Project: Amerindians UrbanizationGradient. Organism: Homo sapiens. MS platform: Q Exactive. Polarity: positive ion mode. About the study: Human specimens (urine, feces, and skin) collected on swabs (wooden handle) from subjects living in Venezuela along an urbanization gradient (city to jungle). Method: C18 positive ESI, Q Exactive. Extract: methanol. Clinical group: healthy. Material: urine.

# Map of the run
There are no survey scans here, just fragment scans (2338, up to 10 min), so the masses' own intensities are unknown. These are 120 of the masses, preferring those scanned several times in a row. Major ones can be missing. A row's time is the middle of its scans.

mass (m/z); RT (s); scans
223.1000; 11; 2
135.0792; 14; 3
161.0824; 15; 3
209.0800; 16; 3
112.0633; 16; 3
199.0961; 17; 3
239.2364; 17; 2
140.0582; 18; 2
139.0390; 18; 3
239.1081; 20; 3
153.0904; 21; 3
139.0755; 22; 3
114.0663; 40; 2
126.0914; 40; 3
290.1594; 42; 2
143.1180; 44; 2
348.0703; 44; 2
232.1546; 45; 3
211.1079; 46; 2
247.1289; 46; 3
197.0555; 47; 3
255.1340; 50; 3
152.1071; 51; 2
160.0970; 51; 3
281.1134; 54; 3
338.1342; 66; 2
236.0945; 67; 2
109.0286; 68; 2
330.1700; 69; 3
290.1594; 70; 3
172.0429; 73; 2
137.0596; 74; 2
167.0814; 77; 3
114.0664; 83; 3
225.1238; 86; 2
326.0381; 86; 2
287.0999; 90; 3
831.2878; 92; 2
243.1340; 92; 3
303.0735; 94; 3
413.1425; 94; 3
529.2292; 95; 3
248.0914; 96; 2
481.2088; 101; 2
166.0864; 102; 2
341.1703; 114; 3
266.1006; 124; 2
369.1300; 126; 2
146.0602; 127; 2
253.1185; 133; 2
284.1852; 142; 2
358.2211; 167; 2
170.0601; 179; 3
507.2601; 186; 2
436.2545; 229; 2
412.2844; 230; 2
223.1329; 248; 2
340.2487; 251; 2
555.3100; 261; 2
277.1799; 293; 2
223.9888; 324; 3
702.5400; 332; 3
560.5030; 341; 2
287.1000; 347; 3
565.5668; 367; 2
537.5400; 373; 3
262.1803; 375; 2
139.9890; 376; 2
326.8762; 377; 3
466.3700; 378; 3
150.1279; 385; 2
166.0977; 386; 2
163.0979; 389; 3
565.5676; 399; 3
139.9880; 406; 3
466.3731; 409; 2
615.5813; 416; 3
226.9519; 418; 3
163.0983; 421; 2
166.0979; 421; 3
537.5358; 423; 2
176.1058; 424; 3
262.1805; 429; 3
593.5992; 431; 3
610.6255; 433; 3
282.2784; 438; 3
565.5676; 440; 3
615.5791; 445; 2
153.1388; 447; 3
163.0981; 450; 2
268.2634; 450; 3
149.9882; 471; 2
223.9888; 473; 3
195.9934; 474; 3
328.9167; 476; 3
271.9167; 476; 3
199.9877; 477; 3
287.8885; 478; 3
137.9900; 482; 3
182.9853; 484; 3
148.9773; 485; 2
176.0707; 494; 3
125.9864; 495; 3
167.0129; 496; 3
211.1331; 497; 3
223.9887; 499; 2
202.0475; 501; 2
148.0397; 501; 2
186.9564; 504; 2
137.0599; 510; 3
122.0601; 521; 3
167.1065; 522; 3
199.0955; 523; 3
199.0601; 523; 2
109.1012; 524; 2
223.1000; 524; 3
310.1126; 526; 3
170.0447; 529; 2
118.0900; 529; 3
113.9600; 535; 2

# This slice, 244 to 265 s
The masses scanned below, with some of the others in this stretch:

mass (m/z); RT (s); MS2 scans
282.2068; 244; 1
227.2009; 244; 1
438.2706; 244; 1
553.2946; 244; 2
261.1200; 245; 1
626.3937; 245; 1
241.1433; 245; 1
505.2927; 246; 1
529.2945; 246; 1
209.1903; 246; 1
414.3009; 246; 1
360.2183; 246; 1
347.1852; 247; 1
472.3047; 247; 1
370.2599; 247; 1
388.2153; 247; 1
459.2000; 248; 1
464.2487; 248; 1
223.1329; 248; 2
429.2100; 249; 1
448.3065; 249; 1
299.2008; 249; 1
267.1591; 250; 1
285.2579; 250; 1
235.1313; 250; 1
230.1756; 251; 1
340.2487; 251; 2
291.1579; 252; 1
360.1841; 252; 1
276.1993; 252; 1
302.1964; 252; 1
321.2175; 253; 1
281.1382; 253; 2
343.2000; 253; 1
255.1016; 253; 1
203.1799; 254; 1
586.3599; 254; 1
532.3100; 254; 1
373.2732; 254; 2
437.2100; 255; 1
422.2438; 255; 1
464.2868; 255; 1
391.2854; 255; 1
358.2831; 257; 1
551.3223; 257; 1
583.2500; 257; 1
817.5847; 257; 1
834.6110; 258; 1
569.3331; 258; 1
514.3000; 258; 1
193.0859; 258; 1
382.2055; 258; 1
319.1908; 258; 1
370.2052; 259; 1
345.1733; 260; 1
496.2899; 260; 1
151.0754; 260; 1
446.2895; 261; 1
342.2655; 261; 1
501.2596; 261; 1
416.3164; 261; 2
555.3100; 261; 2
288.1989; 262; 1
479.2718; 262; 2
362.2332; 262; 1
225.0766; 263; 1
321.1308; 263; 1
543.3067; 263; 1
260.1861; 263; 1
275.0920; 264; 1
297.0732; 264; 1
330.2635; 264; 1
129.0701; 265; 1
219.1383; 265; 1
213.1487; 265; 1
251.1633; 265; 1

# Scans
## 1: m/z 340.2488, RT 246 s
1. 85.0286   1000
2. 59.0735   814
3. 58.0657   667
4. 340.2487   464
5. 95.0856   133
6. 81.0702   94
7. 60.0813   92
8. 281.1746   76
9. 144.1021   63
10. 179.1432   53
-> Fragments are those of a acylcarnitine. Mass fits CAR 12:2, C19H33NO4, as [M+H]+.
Assigned peaks: 340.2487 = C19H34NO4+ (precursor) | 281.1746 = C16H25O4+ (C3H9N lost) | 179.1432 = C12H19O+ | 144.1021 = C7H14NO2+ | 95.0856 = C7H11+ | 85.0286 = C4H5O2+ | 81.0702 = C6H9+ | 60.0813 = C3H10N+ | 58.0657 = C3H8N+

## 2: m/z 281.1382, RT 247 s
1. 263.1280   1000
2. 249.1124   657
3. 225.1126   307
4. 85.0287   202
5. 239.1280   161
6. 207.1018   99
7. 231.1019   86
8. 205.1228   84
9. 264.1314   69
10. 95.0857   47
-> Likely formula C15H20O5 ([M+H]+, ion C15H21O5+). Estimated probability 0.92.
Assigned peaks: 263.1280 = C15H19O4+ (H2O lost) | 249.1124 = C14H17O4+ (CH4O lost) | 239.1280 = C13H19O4+ (C2H2O lost) | 231.1019 = C14H15O3+ | 225.1126 = C12H17O4+ (C3H4O lost) | 207.1018 = C12H15O3+ (C3H6O2 lost) | 205.1228 = C13H17O2+ (C2H4O3 lost) | 95.0857 = C7H11+ | 85.0287 = C4H5O2+

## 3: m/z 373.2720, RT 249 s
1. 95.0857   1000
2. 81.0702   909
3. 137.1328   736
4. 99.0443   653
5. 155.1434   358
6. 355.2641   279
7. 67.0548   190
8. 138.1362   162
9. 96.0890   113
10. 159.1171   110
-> Composition C24H37O3+; not identified further. Estimated probability 0.98.
Assigned peaks: 355.2641 = C24H35O2+ (H2O lost) | 159.1171 = C12H15+ | 155.1434 = C10H19O+ | 137.1328 = C10H17+ | 99.0443 = C5H7O2+ | 95.0857 = C7H11+ | 81.0702 = C6H9+ | 67.0548 = C5H7+

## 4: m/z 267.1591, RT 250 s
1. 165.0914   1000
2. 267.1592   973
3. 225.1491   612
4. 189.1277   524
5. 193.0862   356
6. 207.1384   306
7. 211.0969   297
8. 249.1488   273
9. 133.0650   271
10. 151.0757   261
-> Composition C15H23O4+; not identified further. Estimated probability 1.00.
Assigned peaks: 267.1592 = C15H23O4+ (precursor) | 249.1488 = C15H21O3+ (H2O lost) | 225.1491 = C13H21O3+ (C2H2O lost) | 211.0969 = C11H15O4+ (C4H8 lost) | 207.1384 = C13H19O2+ (C2H4O2 lost) | 193.0862 = C11H13O3+ (C4H10O lost) | 189.1277 = C13H17O+ (C2H6O3 lost) | 165.0914 = C10H13O2+ | 151.0757 = C9H11O2+ | 133.0650 = C9H9O+

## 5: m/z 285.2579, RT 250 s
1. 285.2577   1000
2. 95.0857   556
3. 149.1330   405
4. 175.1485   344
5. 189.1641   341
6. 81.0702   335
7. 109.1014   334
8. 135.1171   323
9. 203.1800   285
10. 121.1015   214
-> Composition C21H33+; not identified further. Estimated probability 0.97.
Assigned peaks: 285.2577 = C21H33+ (precursor) | 203.1800 = C15H23+ (C6H10 lost) | 189.1641 = C14H21+ (C7H12 lost) | 175.1485 = C13H19+ | 149.1330 = C11H17+ | 135.1171 = C10H15+ | 121.1015 = C9H13+ | 109.1014 = C8H13+ | 95.0857 = C7H11+ | 81.0702 = C6H9+

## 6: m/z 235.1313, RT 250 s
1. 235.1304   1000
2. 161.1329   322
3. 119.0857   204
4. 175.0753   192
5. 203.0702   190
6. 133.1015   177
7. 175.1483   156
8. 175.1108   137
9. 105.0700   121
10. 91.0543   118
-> Losses from the precursor: C2H4O2 to 175.1108. Small ions: 161.1329 C12H17+, 133.1015 C10H13+, 119.0857 C9H11+, 105.0700 C8H9+, 91.0543 C7H7+.

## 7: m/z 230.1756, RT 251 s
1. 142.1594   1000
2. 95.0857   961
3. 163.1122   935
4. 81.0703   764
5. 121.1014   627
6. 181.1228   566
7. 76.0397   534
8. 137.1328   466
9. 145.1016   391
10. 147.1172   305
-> Composition C12H24NO3+; not identified further. Estimated probability 1.00.
Assigned peaks: 181.1228 = C11H17O2+ | 163.1122 = C11H15O+ | 147.1172 = C11H15+ | 145.1016 = C11H13+ | 137.1328 = C10H17+ (C2H7NO3 lost) | 121.1014 = C9H13+ | 95.0857 = C7H11+ | 81.0703 = C6H9+

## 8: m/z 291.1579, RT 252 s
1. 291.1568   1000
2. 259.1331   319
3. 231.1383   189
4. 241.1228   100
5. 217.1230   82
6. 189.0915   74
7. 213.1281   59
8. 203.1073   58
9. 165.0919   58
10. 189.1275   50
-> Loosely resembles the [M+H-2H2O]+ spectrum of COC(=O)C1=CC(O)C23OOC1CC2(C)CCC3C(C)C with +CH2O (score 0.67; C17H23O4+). Formula candidates: C17H23O4+, score 0.35. Losses from the precursor: CH4O to 259.1331.

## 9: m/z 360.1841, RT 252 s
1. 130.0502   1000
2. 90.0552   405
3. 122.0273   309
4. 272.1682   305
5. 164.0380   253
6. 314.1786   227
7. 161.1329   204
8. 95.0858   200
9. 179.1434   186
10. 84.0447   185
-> Likely formula C17H29NO5S ([M+H]+, ion C17H30NO5S+). Estimated probability 0.97.
Assigned peaks: 314.1786 = C16H28NO3S+ (CH2O2 lost) | 272.1682 = C14H26NO2S+ (C3H4O3 lost) | 179.1434 = C12H19O+ | 164.0380 = C5H10NO3S+ | 161.1329 = C12H17+ | 130.0502 = C5H8NO3+ | 122.0273 = C3H8NO2S+ | 95.0858 = C7H11+ | 90.0552 = C3H8NO2+ | 84.0447 = C4H6NO+

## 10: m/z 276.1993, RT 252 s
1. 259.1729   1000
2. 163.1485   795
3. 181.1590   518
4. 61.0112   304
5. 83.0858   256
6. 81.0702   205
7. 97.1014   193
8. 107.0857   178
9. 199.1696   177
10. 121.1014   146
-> Formula candidates: C14H30NO2S+, score 0.88. Top candidate: [M+H]+ of C14H29NO2S. Assuming C14H30NO2S+: assigned ions: 259.1729 C14H27O2S+, 199.1696 C12H23O2+, 181.1590 C12H21O+, 163.1485 C12H19+, 121.1014 C9H13+, 107.0857 C8H11+, 97.1014 C7H13+, 83.0858 C6H11+, 81.0702 C6H9+, 61.0112 C2H5S+. Losses from the precursor: NH3 to 259.1729.

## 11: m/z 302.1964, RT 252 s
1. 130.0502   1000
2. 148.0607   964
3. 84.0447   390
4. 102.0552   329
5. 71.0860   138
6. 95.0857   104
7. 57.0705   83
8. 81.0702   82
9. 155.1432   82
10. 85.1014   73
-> C15H27NO5, seen as [M+H]+. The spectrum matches Glu-C10:0, C(CCCCCCC)CC(=O)NC(CCC(=O)O)C(=O)O (MSI level 2).
Assigned peaks: 155.1432 = C10H19O+ (piece *C(=O)CCCCCCCCC) | 148.0607 = C5H10NO4+ (piece *NC(CCC(=O)O)C(=O)O) | 130.0502 = C5H8NO3+ | 102.0552 = C4H8NO2+ | 95.0857 = C7H11+ | 85.1014 = C6H13+ (piece *CCCCCC) | 84.0447 = C4H6NO+ | 81.0702 = C6H9+ | 71.0860 = C5H11+ (piece *CCCCC) | 57.0705 = C4H9+ (piece *CCCC)

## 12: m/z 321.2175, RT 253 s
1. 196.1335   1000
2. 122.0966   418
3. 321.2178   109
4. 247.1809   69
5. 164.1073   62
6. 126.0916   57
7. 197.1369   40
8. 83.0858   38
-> Likely formula C18H28N2O3 ([M+H]+, ion C18H29N2O3+). Estimated probability 0.86.
Assigned peaks: 321.2178 = C18H29N2O3+ (precursor) | 247.1809 = C15H23N2O+ (C3H6O2 lost) | 196.1335 = C11H18NO2+ | 164.1073 = C10H14NO+ | 126.0916 = C7H12NO+ | 122.0966 = C8H12N+

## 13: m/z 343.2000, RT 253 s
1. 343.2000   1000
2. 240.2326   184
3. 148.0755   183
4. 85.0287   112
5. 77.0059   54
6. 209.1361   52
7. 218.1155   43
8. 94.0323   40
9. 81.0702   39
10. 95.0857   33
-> Appears at about the same time as scan 12, and the two masses fit one molecule, C18H28N2O3, as [M+H]+ there and [M+Na]+ here. That would make the ion C18H28N2NaO3+.
Assigned peaks: 343.2000 = C18H28N2NaO3+ (precursor) | 218.1155 = C11H17NNaO2+ | 148.0755 = C9H10NO+ | 95.0857 = C7H11+ | 85.0287 = C4H5O2+ | 81.0702 = C6H9+

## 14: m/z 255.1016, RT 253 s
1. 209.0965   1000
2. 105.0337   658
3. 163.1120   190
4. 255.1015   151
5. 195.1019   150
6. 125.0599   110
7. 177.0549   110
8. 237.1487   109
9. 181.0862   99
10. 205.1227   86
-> [M+H]+ of C16H14O3; best candidate, uncertain: Ketoprofen, CC(C(=O)O)c1cccc(C(=O)c2ccccc2)c1. Estimated probability 0.70.
Assigned peaks: 255.1015 = C16H15O3+ (precursor) | 209.0965 = C15H13O+ (CH2O2 lost) | 177.0549 = C10H9O3+ (C6H6 lost) | 125.0599 = C7H9O2+ | 105.0337 = C7H5O+
Chance of each structure for C16H14O3 [M+H]+: 70% Ketoprofen, CC(C(=O)O)c1cccc(C(=O)c2ccccc2)c1 | 30% none of these

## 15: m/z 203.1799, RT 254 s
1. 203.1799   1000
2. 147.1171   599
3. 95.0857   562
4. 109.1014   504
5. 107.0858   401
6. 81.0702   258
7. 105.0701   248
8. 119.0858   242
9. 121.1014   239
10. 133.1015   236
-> Composition C15H23+; not identified further. Estimated probability 1.00.
Assigned peaks: 203.1799 = C15H23+ (precursor) | 147.1171 = C11H15+ (C4H8 lost) | 133.1015 = C10H13+ (C5H10 lost) | 121.1014 = C9H13+ (C6H10 lost) | 119.0858 = C9H11+ (C6H12 lost) | 109.1014 = C8H13+ (C7H10 lost) | 107.0858 = C8H11+ (C7H12 lost) | 105.0701 = C8H9+ (C7H14 lost) | 95.0857 = C7H11+ | 81.0702 = C6H9+

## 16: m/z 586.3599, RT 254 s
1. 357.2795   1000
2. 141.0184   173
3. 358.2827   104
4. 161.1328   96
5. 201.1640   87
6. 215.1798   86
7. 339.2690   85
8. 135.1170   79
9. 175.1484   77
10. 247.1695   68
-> Likely formula C30H48O10 ([M+NH4]+, ion C30H52NO10+). Estimated probability 0.99.
Assigned peaks: 357.2795 = C24H37O2+ | 247.1695 = C16H23O2+ | 215.1798 = C16H23+ | 201.1640 = C15H21+ | 175.1484 = C13H19+ | 161.1328 = C12H17+ | 141.0184 = C6H5O4+ | 135.1170 = C10H15+
Chance of each structure for C30H48O10 [M+NH4]+: 14% CC(CCC(=O)O)C1CCC2C3C(O)CC4CC(OC5OC(C(=O)O)C(O)C(O)C5O)CCC4(C)C3CCC12C | 11% chenodeoxycholoyl-24-O-(beta-glucuronate), CC(CCC(=O)OC1OC(C(=O)O)C(O)C(O)C1O)C1CCC2C3C(O)CC4CC(O)CCC4(C)C3CCC12C | 6% hyodeoxycholate 6-O-(beta-glucuronate), CC(CCC(=O)O)C1CCC2C3CC(OC4OC(C(=O)O)C(O)C(O)C4O)C4CC(O)CCC4(C)C3CCC12C | 5% deoxycholic acid 3-glucuronide, CC(CCC(=O)O)C1CCC2C3CCC4CC(OC5OC(C(=O)O)C(O)C(O)C5O)CCC4(C)C3CC(O)C12C | 64% none of these

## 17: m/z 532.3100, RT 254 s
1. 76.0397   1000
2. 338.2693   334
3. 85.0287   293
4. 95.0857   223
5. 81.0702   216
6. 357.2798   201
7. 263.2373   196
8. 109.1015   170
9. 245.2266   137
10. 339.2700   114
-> Formula candidates: C26H46NO10+, score 0.25; C30H46NO5S+, score 0.11. Small ions: 109.1015 C8H13+, 95.0857 C7H11+, 85.0287 C4H5O2+, 81.0702 C6H9+, 76.0397 C2H6NO2+.

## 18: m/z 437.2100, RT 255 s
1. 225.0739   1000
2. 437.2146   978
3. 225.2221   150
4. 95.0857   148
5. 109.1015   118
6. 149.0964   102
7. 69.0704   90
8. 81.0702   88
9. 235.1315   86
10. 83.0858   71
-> Formula candidates: C22H33N2O5S+, score 0.11. Small ions: 109.1015 C8H13+, 95.0857 C7H11+, 83.0858 C6H11+, 81.0702 C6H9+, 69.0704 C5H9+.

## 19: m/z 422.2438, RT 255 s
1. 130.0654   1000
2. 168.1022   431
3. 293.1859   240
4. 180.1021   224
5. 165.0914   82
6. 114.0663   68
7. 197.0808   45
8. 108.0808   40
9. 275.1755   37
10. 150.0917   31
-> Likely formula C25H31N3O3 ([M+H]+, ion C25H32N3O3+). A better scan would help confirm this. Estimated probability 0.83.
Assigned peaks: 293.1859 = C16H25N2O3+ | 180.1021 = C10H14NO2+ | 168.1022 = C9H14NO2+ | 165.0914 = C10H13O2+ | 130.0654 = C9H8N+ | 114.0663 = C4H8N3O+

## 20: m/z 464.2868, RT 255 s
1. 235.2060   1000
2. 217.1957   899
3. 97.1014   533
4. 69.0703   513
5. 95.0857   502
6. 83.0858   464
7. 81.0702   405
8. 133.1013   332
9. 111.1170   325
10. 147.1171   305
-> Best ion formula, uncertain: C22H42NO9+.
Assigned peaks: 235.2060 = C16H27O+ | 217.1957 = C16H25+ | 147.1171 = C11H15+ | 133.1013 = C10H13+ | 111.1170 = C8H15+ | 97.1014 = C7H13+ | 95.0857 = C7H11+ | 83.0858 = C6H11+ | 81.0702 = C6H9+ | 69.0703 = C5H9+

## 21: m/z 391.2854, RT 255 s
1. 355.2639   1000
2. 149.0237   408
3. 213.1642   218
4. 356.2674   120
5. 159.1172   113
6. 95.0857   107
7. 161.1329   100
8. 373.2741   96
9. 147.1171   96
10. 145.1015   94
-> Putatively cholic acid (C24H40O5, [M+H-H2O]+): CC(CCC(=O)O)C1CCC2C3C(O)CC4CC(O)CCC4(C)C3CC(O)C12C A positional isomer or stereoisomer could give the same spectrum.
Assigned peaks: 373.2741 = C24H37O3+ (H2O lost) | 355.2639 = C24H35O2+ (2 H2O lost) | 213.1642 = C16H21+ | 161.1329 = C12H17+ | 159.1172 = C12H15+ | 149.0237 = C8H5O3+ | 147.1171 = C11H15+ | 145.1015 = C11H13+ | 95.0857 = C7H11+

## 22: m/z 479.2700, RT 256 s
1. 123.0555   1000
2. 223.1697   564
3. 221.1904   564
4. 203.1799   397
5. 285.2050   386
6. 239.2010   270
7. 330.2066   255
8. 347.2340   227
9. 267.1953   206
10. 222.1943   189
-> Formula candidates: C24H39N4O4S+, score 0.32; C20H39N4O9+, score 0.10.

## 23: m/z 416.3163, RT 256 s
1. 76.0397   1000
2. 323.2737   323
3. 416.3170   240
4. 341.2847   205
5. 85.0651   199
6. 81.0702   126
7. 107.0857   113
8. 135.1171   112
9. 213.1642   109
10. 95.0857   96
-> Composition C26H42NO3+; not identified further. Estimated probability 1.00.
Assigned peaks: 416.3170 = C26H42NO3+ (precursor) | 341.2847 = C24H37O+ (C2H5NO2 lost) | 323.2737 = C24H35+ (C2H7NO3 lost) | 213.1642 = C16H21+ | 135.1171 = C10H15+ | 107.0857 = C8H11+ | 95.0857 = C7H11+ | 85.0651 = C5H9O+ | 81.0702 = C6H9+ | 76.0397 = C2H6NO2+

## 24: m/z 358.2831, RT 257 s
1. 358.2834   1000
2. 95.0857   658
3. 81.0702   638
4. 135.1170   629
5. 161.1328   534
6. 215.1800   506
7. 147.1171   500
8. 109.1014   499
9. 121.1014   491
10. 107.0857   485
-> Small ions: 161.1328 C12H17+, 147.1171 C11H15+, 135.1170 C10H15+, 121.1014 C9H13+, 109.1014 C8H13+, 107.0857 C8H11+, 95.0857 C7H11+, 81.0702 C6H9+.

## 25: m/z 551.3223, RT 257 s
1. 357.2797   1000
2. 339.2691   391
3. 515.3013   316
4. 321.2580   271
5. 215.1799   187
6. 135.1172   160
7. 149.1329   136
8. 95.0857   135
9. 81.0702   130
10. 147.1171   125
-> Comes out with scan 16, and the two masses fit one molecule, C30H48O10, as [M+NH4]+ there and [M+H-H2O]+ here. The ion is then C30H47O9+.
Assigned peaks: 515.3013 = C30H43O7+ (2 H2O lost) | 357.2797 = C24H37O2+ | 339.2691 = C24H35O+ | 321.2580 = C24H33+ | 215.1799 = C16H23+ | 149.1329 = C11H17+ | 147.1171 = C11H15+ | 135.1172 = C10H15+ | 95.0857 = C7H11+ | 81.0702 = C6H9+

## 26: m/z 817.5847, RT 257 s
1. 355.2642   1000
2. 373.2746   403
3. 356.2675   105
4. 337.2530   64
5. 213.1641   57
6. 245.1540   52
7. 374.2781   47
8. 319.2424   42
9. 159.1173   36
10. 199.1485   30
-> Composition C48H81O10+; not identified further. Estimated probability 1.00.
Assigned peaks: 373.2746 = C24H37O3+ | 355.2642 = C24H35O2+ | 337.2530 = C24H33O+ | 319.2424 = C24H31+ | 245.1540 = C16H21O2+ | 213.1641 = C16H21+

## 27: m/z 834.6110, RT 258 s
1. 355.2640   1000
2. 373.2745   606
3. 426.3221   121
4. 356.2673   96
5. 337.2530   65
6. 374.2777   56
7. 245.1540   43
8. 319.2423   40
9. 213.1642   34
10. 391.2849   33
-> Composition C48H84NO10+; not identified further. Estimated probability 0.95.
Assigned peaks: 426.3221 = C24H44NO5+ | 373.2745 = C24H37O3+ | 355.2640 = C24H35O2+ | 337.2530 = C24H33O+ | 245.1540 = C16H21O2+

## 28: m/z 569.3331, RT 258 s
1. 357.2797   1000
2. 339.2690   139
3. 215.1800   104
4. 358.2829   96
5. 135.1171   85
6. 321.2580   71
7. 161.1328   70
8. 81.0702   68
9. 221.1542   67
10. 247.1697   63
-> Appears at about the same time as scan 16, and together they fit one molecule, C30H48O10, as [M+NH4]+ there and [M+H]+ here. Likely CC(CCC(=O)O)C1CCC2C3C(O)CC4CC(OC5OC(C(=O)O)C(O)C(O)C5O)CCC4(C)C3CCC12C or a close isomer (C30H48O10, [M+H]+). Estimated probability 0.86.
Assigned peaks: 357.2797 = C24H37O2+ | 339.2690 = C24H35O+ | 247.1697 = C16H23O2+ | 221.1542 = C14H21O2+ | 215.1800 = C16H23+ | 161.1328 = C12H17+ | 135.1171 = C10H15+ | 81.0702 = C6H9+

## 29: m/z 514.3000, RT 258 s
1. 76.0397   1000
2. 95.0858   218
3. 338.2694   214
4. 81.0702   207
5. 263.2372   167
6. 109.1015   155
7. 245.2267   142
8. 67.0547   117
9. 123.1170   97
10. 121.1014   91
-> Best ion formula, uncertain: C26H44NO9+. Estimated probability 0.70.
Assigned peaks: 338.2694 = C20H36NO3+ | 263.2372 = C18H31O+ | 245.2267 = C18H29+ | 123.1170 = C9H15+ | 121.1014 = C9H13+ | 109.1015 = C8H13+ | 95.0858 = C7H11+ | 81.0702 = C6H9+ | 76.0397 = C2H6NO2+ | 67.0547 = C5H7+

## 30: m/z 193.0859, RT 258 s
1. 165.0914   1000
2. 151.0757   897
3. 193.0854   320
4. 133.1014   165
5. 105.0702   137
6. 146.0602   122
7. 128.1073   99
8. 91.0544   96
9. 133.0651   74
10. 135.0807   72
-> Composition C11H13O3+; not identified further. Estimated probability 1.00.
Assigned peaks: 193.0854 = C11H13O3+ (precursor) | 165.0914 = C10H13O2+ (CO lost) | 151.0757 = C9H11O2+ (C2H2O lost) | 135.0807 = C9H11O+ (C2H2O2 lost) | 133.0651 = C9H9O+ (C2H4O2 lost) | 105.0702 = C8H9+ (C3H4O3 lost) | 91.0544 = C7H7+

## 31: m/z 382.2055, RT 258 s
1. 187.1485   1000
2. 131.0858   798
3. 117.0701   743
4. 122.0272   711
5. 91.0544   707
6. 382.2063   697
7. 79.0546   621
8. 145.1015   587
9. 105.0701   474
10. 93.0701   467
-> Likely formula C20H31NO4S ([M+H]+, ion C20H32NO4S+). Estimated probability 0.78.
Assigned peaks: 382.2063 = C20H32NO4S+ (precursor) | 187.1485 = C14H19+ | 145.1015 = C11H13+ | 131.0858 = C10H11+ | 122.0272 = C3H8NO2S+ | 117.0701 = C9H9+ | 105.0701 = C8H9+ | 93.0701 = C7H9+ | 91.0544 = C7H7+ | 79.0546 = C6H7+

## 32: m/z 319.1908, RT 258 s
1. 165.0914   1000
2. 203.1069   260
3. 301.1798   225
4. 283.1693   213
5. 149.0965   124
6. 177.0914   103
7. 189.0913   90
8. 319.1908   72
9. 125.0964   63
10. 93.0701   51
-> Composition C19H27O4+; not identified further. Estimated probability 1.00.
Assigned peaks: 319.1908 = C19H27O4+ (precursor) | 301.1798 = C19H25O3+ (H2O lost) | 283.1693 = C19H23O2+ (2 H2O lost) | 203.1069 = C13H15O2+ | 189.0913 = C12H13O2+ | 177.0914 = C11H13O2+ | 165.0914 = C10H13O2+ | 149.0965 = C10H13O+ | 125.0964 = C8H13O+ | 93.0701 = C7H9+

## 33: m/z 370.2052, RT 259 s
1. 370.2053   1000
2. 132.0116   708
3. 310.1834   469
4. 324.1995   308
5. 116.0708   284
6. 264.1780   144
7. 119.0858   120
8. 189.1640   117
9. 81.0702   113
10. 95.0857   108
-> Likely formula C19H31NO4S ([M+H]+, ion C19H32NO4S+). Estimated probability 0.88.
Assigned peaks: 370.2053 = C19H32NO4S+ (precursor) | 324.1995 = C18H30NO2S+ (CH2O2 lost) | 310.1834 = C17H28NO2S+ (C2H4O2 lost) | 264.1780 = C16H26NS+ | 189.1640 = C14H21+ | 132.0116 = C4H6NO2S+ | 119.0858 = C9H11+ | 116.0708 = C5H10NO2+ | 95.0857 = C7H11+ | 81.0702 = C6H9+

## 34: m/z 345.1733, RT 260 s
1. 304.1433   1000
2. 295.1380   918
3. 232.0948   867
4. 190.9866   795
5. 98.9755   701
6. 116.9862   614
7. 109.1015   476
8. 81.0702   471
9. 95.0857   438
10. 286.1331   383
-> Small ions: 109.1015 C8H13+, 95.0857 C7H11+, 81.0702 C6H9+.

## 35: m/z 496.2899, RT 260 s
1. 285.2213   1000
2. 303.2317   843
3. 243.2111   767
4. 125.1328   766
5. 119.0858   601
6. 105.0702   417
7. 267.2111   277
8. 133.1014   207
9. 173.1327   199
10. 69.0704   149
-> Likely formula C26H38O8 ([M+NH4]+, ion C26H42NO8+). Estimated probability 0.95.
Assigned peaks: 303.2317 = C20H31O2+ | 285.2213 = C20H29O+ | 267.2111 = C20H27+ | 243.2111 = C18H27+ | 173.1327 = C13H17+ | 133.1014 = C10H13+ | 125.1328 = C9H17+ | 119.0858 = C9H11+ | 105.0702 = C8H9+ | 69.0704 = C5H9+

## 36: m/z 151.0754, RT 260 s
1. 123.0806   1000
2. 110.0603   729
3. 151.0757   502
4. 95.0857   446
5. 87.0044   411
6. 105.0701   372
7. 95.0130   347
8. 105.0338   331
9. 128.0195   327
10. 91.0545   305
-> Composition C9H11O2+; not identified further. Estimated probability 0.99.
Assigned peaks: 151.0757 = C9H11O2+ (precursor) | 123.0806 = C8H11O+ (CO lost) | 105.0701 = C8H9+ (CH2O2 lost) | 105.0338 = C7H5O+ (C2H6O lost) | 95.0857 = C7H11+ (C2O2 lost) | 95.0130 = C5H3O2+ (C4H8 lost) | 91.0545 = C7H7+ (C2H4O2 lost)

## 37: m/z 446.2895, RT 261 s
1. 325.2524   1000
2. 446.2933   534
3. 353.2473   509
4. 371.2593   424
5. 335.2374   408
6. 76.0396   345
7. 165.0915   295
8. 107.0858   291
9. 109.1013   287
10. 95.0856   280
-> Likely formula C26H39NO5 ([M+H]+, ion C26H40NO5+). Estimated probability 0.84.
Assigned peaks: 446.2933 = C26H40NO5+ (precursor) | 371.2593 = C24H35O3+ (C2H5NO2 lost) | 353.2473 = C24H33O2+ (C2H7NO3 lost) | 335.2374 = C24H31O+ | 325.2524 = C23H33O+ | 165.0915 = C10H13O2+ | 109.1013 = C8H13+ | 107.0858 = C8H11+ | 95.0856 = C7H11+ | 76.0396 = C2H6NO2+

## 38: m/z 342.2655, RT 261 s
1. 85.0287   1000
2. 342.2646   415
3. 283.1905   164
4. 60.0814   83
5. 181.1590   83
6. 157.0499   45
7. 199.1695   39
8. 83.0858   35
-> Lipid: CAR 12:1 (C19H35NO4, [M+H]+).
Assigned peaks: 342.2646 = C19H36NO4+ (precursor) | 283.1905 = C16H27O4+ (C3H9N lost) | 181.1590 = C12H21O+ | 157.0499 = C7H9O4+ | 85.0287 = C4H5O2+ | 60.0814 = C3H10N+

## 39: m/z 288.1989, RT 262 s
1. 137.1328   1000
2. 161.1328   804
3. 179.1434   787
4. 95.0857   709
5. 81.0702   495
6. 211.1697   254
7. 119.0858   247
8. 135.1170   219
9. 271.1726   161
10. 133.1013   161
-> Best ion formula, uncertain: C15H30NO2S+. Estimated probability 0.59.
Assigned peaks: 271.1726 = C15H27O2S+ (NH3 lost) | 211.1697 = C13H23O2+ (C2H7NS lost) | 179.1434 = C12H19O+ | 161.1328 = C12H17+ | 137.1328 = C10H17+ | 135.1170 = C10H15+ | 133.1013 = C10H13+ | 119.0858 = C9H11+ | 95.0857 = C7H11+ | 81.0702 = C6H9+

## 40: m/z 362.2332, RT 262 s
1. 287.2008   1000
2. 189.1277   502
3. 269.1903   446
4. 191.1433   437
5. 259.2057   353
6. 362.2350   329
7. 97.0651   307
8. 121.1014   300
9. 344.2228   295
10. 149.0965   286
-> Likely formula C21H31NO4 ([M+H]+, ion C21H32NO4+). Estimated probability 0.82.
Assigned peaks: 362.2350 = C21H32NO4+ (precursor) | 344.2228 = C21H30NO3+ (H2O lost) | 287.2008 = C19H27O2+ (C2H5NO2 lost) | 269.1903 = C19H25O+ (C2H7NO3 lost) | 259.2057 = C18H27O+ | 191.1433 = C13H19O+ | 189.1277 = C13H17O+ | 149.0965 = C10H13O+ | 121.1014 = C9H13+ | 97.0651 = C6H9O+

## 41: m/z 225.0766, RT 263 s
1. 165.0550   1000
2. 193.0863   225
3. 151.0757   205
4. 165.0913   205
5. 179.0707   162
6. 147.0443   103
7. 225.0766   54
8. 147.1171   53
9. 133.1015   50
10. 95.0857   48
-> Composition C11H13O5+; not identified further. Estimated probability 0.99.
Assigned peaks: 225.0766 = C11H13O5+ (precursor) | 179.0707 = C10H11O3+ (CH2O2 lost) | 165.0550 = C9H9O3+ (C2H4O2 lost) | 151.0757 = C9H11O2+ (C2H2O3 lost) | 147.0443 = C9H7O2+ (C2H6O3 lost) | 95.0857 = C7H11+

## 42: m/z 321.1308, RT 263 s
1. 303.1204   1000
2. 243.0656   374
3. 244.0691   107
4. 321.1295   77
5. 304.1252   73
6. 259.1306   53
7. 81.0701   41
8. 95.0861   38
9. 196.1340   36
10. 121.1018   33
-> Best ion formula, uncertain: C15H22NaO6+. Estimated probability 0.82.
Assigned peaks: 321.1295 = C15H22NaO6+ (precursor) | 303.1204 = C15H20NaO5+ (H2O lost) | 259.1306 = C14H20NaO3+ (CH2O3 lost) | 81.0701 = C6H9+

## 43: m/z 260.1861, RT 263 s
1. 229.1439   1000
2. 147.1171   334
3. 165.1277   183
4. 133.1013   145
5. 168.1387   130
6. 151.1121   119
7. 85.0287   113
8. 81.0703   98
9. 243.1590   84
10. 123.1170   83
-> Composition C13H26NO4+; not identified further. Estimated probability 1.00.
Assigned peaks: 243.1590 = C13H23O4+ (NH3 lost) | 229.1439 = C12H21O4+ (CH5N lost) | 168.1387 = C10H18NO+ (C3H8O3 lost) | 165.1277 = C11H17O+ | 151.1121 = C10H15O+ | 147.1171 = C11H15+ | 133.1013 = C10H13+ | 123.1170 = C9H15+ | 85.0287 = C4H5O2+ | 81.0703 = C6H9+

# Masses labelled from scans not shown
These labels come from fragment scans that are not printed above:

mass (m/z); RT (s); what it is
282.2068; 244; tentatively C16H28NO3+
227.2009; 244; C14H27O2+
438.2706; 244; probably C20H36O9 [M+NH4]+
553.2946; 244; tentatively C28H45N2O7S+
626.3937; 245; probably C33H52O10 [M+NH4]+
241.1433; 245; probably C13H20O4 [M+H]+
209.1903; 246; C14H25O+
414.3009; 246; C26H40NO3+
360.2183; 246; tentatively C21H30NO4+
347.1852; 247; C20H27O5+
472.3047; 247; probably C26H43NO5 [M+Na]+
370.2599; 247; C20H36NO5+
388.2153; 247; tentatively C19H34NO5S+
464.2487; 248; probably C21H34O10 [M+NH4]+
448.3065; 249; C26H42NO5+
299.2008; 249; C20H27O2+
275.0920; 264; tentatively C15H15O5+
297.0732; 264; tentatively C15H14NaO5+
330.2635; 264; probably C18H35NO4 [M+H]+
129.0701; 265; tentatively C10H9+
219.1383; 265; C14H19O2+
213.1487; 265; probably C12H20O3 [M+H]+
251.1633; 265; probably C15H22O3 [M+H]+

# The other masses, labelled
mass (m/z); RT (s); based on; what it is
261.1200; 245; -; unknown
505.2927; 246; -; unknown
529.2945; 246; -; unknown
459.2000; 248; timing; probably [M+K]+ of the molecule that gives 438.2706 (C20H36O9)
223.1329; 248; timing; probably [M+H-H2O]+ of the molecule that gives 241.1433 (C13H20O4)
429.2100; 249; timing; probably [M+H-H2O]+ of the molecule that gives 464.2487 (C21H34O10)
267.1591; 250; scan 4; C15H23O4+
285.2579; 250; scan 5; C21H33+
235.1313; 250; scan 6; unknown
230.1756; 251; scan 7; C12H24NO3+
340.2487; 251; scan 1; CAR 12:2, C19H33NO4 [M+H]+
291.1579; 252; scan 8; unknown
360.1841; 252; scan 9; probably C17H29NO5S [M+H]+
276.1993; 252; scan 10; unknown
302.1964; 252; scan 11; putatively Glu-C10:0, C15H27NO5 [M+H]+
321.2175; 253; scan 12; probably C18H28N2O3 [M+H]+
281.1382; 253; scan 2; probably C15H20O5 [M+H]+
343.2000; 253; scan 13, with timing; probably [M+Na]+ of the molecule that gives 321.2175 (C18H28N2O3)
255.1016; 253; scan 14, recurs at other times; tentatively Ketoprofen, C16H14O3 [M+H]+ (perhaps background, or a peak's tail)
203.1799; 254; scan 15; C15H23+
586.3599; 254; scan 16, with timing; probably [M+NH4]+ of the molecule that gives 569.3331 (C30H48O10)
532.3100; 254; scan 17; unknown
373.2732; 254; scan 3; C24H37O3+
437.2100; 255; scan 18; unknown
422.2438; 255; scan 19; probably C25H31N3O3 [M+H]+
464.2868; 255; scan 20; tentatively C22H42NO9+
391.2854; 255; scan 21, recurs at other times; putatively cholic acid, C24H40O5 [M+H-H2O]+ (perhaps background, or a peak's tail)
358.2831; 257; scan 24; unknown
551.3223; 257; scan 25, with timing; probably [M+H-H2O]+ of the molecule that gives 569.3331 (C30H48O10)
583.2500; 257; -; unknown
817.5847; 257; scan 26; C48H81O10+
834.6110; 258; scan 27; C48H84NO10+
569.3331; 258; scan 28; likely CC(CCC(=O)O)C1CCC2C3C(O)CC4CC(OC5OC(C(=O)O)C(O)C(O)C5O)CCC4(C)C3CCC12C or an isomer, C30H48O10 [M+H]+
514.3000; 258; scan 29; tentatively C26H44NO9+
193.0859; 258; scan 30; C11H13O3+
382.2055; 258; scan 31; probably C20H31NO4S [M+H]+
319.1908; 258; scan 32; C19H27O4+
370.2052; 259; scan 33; probably C19H31NO4S [M+H]+
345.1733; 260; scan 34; unknown
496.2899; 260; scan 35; probably C26H38O8 [M+NH4]+
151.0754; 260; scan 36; C9H11O2+
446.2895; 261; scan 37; probably C26H39NO5 [M+H]+
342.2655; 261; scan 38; CAR 12:1, C19H35NO4 [M+H]+
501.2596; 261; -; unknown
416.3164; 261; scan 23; C26H42NO3+
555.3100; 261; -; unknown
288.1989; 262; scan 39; tentatively C15H30NO2S+
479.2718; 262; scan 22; unknown
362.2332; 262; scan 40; probably C21H31NO4 [M+H]+
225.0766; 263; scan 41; C11H13O5+
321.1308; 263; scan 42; tentatively C15H22NaO6+
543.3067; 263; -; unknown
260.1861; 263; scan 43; C13H26NO4+

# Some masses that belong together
- At 244 s, 2 masses probably come from one molecule, C20H36O9: 438.2706 [M+NH4]+ and 459.2000 [M+K]+.
- At 245 s, 2 masses probably come from one molecule, C13H20O4: 241.1433 [M+H]+ and 223.1329 [M+H-H2O]+.
- At 248 s, 2 masses probably come from one molecule, C21H34O10: 464.2487 [M+NH4]+ and 429.2100 [M+H-H2O]+.
- At 253 s, 2 masses probably come from one molecule, C18H28N2O3: 321.2175 [M+H]+ and 343.2000 [M+Na]+.
- At 258 s, 3 masses probably come from one molecule, likely CC(CCC(=O)O)C1CCC2C3C(O)CC4CC(OC5OC(C(=O)O)C(O)C(O)C5O)CCC4(C)C3CCC12C or an isomer (C30H48O10): 569.3331 [M+H]+, 586.3599 [M+NH4]+ and 551.3223 [M+H-H2O]+.